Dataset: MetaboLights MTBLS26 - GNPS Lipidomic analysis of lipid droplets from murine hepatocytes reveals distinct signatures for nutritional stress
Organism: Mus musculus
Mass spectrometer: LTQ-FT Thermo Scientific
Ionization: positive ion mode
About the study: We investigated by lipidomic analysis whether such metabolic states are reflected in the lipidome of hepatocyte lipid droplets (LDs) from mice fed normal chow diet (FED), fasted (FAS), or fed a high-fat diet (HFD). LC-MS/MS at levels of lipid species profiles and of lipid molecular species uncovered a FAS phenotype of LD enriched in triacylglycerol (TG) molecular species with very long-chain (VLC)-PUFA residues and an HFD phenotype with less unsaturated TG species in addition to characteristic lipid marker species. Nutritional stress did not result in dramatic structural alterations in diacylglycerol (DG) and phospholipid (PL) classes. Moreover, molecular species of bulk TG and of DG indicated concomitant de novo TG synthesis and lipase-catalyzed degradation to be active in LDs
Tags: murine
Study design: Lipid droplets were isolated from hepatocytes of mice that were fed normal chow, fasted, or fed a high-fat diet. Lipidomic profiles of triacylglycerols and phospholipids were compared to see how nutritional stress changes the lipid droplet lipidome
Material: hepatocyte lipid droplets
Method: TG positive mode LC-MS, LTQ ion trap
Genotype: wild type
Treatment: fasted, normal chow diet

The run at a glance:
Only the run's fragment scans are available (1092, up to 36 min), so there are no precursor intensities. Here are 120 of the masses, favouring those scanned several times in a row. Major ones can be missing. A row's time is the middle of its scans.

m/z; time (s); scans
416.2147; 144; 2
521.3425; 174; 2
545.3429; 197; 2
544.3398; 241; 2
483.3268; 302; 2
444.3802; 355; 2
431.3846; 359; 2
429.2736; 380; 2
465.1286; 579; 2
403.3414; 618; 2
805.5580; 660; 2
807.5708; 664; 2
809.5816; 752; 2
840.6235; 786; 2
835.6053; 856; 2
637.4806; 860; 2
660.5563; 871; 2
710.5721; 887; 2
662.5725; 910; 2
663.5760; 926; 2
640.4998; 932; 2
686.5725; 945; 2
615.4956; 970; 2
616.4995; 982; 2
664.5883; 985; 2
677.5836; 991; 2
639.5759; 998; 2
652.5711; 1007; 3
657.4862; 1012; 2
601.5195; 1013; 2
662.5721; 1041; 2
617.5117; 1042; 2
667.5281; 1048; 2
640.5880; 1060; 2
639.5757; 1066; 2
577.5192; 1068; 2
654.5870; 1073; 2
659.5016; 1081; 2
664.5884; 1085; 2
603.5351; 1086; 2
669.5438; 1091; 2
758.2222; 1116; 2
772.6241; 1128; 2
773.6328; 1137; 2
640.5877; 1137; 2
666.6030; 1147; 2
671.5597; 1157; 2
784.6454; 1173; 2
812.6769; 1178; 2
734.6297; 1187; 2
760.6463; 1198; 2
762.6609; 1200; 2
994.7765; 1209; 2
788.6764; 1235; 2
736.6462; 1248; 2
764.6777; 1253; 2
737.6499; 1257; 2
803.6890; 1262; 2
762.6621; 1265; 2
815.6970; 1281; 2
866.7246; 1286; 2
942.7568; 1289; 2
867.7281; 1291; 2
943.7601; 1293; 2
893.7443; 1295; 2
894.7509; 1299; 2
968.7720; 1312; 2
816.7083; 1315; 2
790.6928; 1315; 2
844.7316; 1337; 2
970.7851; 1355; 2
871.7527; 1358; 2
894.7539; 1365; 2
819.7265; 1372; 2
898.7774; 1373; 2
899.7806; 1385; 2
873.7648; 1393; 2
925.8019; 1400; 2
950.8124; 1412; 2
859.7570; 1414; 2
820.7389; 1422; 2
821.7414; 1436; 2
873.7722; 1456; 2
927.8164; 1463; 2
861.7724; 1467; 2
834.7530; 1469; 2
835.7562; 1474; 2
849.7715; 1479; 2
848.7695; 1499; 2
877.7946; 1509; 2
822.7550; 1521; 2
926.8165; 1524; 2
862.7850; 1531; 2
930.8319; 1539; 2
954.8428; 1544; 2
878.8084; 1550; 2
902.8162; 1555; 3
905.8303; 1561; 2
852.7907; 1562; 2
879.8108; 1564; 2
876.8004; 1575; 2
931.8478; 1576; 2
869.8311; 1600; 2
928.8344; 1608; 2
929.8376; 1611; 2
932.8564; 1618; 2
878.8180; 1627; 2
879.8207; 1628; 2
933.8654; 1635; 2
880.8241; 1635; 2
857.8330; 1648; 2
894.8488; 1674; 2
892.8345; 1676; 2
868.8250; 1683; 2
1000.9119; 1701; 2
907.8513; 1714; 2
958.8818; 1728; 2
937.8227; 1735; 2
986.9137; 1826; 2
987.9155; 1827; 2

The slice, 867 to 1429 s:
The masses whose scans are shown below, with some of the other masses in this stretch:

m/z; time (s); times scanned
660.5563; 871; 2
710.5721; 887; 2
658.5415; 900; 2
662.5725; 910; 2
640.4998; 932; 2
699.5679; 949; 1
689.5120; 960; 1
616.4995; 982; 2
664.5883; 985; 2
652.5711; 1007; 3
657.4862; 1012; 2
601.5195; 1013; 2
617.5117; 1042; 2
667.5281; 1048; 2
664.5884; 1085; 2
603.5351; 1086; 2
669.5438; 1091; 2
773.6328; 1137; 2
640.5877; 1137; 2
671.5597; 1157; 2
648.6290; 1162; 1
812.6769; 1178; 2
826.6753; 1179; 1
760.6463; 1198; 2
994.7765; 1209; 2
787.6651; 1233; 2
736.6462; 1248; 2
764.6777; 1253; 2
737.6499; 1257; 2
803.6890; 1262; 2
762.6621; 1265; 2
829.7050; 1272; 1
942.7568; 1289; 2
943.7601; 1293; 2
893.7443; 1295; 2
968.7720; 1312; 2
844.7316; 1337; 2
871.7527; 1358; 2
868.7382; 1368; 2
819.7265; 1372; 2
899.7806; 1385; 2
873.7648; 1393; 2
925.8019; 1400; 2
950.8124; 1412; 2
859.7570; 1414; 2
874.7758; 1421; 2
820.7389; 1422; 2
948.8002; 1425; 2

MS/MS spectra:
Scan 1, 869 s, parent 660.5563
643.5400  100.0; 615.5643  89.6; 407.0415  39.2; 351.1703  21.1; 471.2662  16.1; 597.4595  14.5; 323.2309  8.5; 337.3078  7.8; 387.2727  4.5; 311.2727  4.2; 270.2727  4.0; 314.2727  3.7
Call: Ion formula probably C41H74NO5+. This scan alone may not settle the call. Some main peaks are unassigned, so the spectrum may be mixed.

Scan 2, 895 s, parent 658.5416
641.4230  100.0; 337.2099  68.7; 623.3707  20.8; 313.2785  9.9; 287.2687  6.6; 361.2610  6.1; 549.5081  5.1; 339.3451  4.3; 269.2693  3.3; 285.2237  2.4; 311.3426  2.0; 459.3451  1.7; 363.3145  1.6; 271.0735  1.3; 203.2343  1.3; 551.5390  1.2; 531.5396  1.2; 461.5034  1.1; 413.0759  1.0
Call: Ion formula probably C39H73NNaO5+. Another ion of the same compound would help confirm this. Some main peaks are unassigned, so the spectrum may be mixed.

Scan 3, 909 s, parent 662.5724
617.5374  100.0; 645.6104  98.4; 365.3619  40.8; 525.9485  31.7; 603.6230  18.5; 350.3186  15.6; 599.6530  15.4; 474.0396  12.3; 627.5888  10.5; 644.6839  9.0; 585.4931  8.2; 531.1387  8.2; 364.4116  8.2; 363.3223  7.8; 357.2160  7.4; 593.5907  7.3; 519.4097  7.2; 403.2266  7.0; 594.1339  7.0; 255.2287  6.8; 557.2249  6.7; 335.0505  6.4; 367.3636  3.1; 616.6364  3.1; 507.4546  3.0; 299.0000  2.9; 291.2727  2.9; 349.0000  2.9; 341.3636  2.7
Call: Ion formula probably C41H76NO5+. Some main peaks are unassigned, so the spectrum may be mixed.

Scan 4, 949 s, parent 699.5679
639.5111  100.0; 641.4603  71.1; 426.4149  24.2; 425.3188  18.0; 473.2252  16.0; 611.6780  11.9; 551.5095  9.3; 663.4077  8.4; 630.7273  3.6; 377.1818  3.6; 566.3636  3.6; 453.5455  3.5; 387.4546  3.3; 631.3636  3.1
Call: Ion formula probably C43H75N2O5+. Another ion of the same compound would help confirm this. Confidence 0.53.
Annotated peaks:
  425.3188 = C27H41N2O2+
  551.5095 = C34H67N2O3+
  639.5111 = C40H67N2O4+

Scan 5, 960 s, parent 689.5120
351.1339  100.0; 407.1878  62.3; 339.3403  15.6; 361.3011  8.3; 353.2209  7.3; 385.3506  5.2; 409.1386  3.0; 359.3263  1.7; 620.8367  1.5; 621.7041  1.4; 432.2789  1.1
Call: Ion formula probably C43H70NaO5+. Another ion of the same compound would help confirm this.

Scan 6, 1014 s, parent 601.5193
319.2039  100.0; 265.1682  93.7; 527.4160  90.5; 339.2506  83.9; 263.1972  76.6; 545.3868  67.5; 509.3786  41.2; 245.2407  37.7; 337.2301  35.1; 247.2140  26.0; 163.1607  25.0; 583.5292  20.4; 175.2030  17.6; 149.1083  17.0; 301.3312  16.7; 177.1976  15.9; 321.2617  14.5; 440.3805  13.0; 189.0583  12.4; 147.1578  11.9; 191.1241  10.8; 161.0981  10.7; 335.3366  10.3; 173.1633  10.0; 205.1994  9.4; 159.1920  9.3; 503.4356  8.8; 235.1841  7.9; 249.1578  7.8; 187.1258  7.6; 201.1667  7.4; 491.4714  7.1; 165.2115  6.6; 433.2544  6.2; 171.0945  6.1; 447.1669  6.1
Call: Ion formula probably C39H69O4+. Some main peaks are unassigned, so the spectrum may be mixed.

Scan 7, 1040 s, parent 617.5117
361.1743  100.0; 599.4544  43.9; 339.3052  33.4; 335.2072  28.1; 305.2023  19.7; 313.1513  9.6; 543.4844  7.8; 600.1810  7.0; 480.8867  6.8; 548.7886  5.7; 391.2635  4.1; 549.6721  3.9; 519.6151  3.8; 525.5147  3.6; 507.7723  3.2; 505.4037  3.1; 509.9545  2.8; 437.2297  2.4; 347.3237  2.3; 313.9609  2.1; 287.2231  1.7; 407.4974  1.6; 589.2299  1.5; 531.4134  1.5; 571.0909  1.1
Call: Ion formula probably C37H70NaO5+. Another ion of the same compound would help confirm this. Some main peaks are unassigned, so the spectrum may be mixed.

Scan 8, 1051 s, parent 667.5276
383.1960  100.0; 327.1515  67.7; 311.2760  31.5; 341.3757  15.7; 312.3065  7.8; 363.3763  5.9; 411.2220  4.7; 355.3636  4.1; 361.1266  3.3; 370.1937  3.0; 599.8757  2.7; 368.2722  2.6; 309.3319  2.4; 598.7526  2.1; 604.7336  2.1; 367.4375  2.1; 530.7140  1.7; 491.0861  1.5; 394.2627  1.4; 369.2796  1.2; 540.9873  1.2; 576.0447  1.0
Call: Ion formula probably C41H72NaO5+. Another ion of the same compound would help confirm this. Some main peaks are unassigned, so the spectrum may be mixed.

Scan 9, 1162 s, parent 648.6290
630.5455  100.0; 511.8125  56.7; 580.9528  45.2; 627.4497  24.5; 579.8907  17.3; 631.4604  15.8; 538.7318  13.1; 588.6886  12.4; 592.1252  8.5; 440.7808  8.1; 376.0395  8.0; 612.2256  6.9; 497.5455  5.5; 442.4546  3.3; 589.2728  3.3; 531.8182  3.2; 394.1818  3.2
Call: Likely inorganic or metal-containing ion. Confidence 0.65.

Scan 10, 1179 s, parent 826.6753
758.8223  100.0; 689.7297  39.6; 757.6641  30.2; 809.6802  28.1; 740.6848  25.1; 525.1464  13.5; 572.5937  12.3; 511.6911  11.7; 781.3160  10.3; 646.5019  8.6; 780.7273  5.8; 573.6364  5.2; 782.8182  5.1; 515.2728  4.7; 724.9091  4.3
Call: Ion formula probably C48H92NO9+. Some main peaks are unassigned, so the spectrum may be mixed.

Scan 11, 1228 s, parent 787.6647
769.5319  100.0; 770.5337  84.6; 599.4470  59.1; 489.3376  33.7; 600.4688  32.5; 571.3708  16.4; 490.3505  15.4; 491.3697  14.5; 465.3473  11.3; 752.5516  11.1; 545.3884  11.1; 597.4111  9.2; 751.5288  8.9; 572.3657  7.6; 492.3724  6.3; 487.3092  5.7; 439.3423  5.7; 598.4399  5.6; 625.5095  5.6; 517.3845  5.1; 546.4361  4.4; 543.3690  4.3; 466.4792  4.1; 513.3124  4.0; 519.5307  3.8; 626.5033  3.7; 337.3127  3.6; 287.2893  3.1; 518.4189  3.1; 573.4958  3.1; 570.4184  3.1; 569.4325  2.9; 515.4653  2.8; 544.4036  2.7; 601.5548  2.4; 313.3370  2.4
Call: Ion formula probably C49H88NO6+. The selected precursor is its M+1 isotope peak.

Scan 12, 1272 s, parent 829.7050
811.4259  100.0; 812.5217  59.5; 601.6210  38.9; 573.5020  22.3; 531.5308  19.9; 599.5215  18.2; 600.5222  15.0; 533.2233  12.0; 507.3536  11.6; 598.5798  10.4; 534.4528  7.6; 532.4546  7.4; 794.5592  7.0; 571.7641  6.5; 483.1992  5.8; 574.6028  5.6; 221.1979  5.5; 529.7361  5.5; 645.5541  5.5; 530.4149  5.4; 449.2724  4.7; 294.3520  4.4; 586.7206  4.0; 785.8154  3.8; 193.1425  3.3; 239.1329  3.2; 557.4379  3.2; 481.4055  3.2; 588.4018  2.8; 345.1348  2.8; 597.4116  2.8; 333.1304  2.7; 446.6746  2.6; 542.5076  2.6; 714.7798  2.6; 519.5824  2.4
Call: Ion formula probably C51H93N2O6+. Another ion of the same compound would help confirm this. Some main peaks are unassigned, so the spectrum may be mixed.

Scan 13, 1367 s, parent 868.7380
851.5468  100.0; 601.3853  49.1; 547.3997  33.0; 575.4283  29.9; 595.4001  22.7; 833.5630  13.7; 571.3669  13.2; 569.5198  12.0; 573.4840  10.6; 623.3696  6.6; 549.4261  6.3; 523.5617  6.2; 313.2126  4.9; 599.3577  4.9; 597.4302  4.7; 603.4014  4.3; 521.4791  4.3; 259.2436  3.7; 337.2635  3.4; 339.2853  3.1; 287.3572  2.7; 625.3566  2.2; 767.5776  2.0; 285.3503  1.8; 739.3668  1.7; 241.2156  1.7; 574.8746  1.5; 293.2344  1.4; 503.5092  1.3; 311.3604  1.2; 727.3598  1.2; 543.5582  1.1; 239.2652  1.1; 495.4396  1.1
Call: Ion formula probably C55H98NO6+. Some main peaks are unassigned, so the spectrum may be mixed.

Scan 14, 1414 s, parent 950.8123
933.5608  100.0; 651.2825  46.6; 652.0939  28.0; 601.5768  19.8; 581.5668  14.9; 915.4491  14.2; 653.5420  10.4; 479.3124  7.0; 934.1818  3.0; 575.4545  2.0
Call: Ion formula probably C61H108NO6+. Some main peaks are unassigned, so the spectrum may be mixed.

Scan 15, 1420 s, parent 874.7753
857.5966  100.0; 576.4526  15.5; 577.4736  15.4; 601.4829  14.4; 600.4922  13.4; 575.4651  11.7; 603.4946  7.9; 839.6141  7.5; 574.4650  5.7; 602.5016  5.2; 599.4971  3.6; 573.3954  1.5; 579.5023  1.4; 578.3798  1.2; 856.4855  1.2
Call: Ion formula probably C55H102NO6+. The selected precursor is its M+2 isotope peak.

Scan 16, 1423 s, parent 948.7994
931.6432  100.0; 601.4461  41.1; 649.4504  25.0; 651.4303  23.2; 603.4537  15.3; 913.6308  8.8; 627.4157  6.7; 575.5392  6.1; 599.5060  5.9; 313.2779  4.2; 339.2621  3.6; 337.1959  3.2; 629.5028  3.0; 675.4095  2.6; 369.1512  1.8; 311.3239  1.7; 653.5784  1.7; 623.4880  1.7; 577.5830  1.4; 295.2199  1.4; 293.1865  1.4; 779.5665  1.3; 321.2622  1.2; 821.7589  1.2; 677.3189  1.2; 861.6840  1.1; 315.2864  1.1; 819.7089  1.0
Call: Ion formula probably C61H106NO6+. Some main peaks are unassigned, so the spectrum may be mixed.

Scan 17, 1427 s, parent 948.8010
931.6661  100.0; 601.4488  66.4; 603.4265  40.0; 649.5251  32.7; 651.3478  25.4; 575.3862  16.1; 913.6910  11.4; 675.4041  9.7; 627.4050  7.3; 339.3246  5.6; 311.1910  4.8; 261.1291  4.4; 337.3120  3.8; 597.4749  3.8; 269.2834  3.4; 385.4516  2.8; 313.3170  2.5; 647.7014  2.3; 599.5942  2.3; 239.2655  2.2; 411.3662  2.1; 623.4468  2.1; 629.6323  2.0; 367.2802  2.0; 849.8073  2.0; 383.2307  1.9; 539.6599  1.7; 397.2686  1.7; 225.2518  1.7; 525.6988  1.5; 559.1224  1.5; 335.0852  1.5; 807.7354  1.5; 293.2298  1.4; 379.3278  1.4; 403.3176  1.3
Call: Ion formula probably C61H106NO6+. Some main peaks are unassigned, so the spectrum may be mixed.

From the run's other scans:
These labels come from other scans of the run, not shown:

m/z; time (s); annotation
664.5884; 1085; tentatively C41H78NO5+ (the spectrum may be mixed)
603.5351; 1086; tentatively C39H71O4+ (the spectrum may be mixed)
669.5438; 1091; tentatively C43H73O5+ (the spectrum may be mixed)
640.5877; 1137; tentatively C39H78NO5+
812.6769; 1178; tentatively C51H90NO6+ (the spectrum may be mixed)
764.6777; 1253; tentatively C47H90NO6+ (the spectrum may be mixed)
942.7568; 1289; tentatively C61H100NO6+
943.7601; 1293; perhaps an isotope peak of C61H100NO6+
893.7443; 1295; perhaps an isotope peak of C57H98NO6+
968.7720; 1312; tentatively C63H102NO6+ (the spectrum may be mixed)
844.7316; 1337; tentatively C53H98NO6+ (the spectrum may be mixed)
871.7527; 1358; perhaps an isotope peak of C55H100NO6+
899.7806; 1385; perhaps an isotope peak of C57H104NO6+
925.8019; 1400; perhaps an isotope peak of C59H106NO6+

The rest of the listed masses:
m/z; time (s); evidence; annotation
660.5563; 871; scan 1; tentatively C41H74NO5+ (the spectrum may be mixed)
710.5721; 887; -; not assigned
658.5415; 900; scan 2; tentatively C39H73NNaO5+ (the spectrum may be mixed)
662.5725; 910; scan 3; tentatively C41H76NO5+ (the spectrum may be mixed)
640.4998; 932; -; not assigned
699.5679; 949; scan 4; tentatively C43H75N2O5+
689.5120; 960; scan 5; tentatively C43H70NaO5+
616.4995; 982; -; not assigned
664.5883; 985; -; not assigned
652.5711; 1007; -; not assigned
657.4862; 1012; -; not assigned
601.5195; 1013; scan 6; tentatively C39H69O4+ (the spectrum may be mixed)
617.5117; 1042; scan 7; tentatively C37H70NaO5+ (the spectrum may be mixed)
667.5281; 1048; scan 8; tentatively C41H72NaO5+ (the spectrum may be mixed)
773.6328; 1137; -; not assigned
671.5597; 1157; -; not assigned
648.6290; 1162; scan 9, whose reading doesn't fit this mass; not assigned
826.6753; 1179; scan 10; tentatively C48H92NO9+ (the spectrum may be mixed)
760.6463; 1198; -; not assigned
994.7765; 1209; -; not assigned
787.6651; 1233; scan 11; perhaps an isotope peak of C49H88NO6+
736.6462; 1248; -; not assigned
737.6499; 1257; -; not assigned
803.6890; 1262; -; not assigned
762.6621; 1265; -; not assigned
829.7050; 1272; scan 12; tentatively C51H93N2O6+ (the spectrum may be mixed)
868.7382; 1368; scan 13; tentatively C55H98NO6+ (the spectrum may be mixed)
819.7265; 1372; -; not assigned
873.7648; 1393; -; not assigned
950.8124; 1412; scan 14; tentatively C61H108NO6+ (the spectrum may be mixed)
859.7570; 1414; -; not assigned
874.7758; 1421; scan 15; perhaps an isotope peak of C55H102NO6+
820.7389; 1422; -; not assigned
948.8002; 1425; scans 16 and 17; tentatively C61H106NO6+ (the spectrum may be mixed)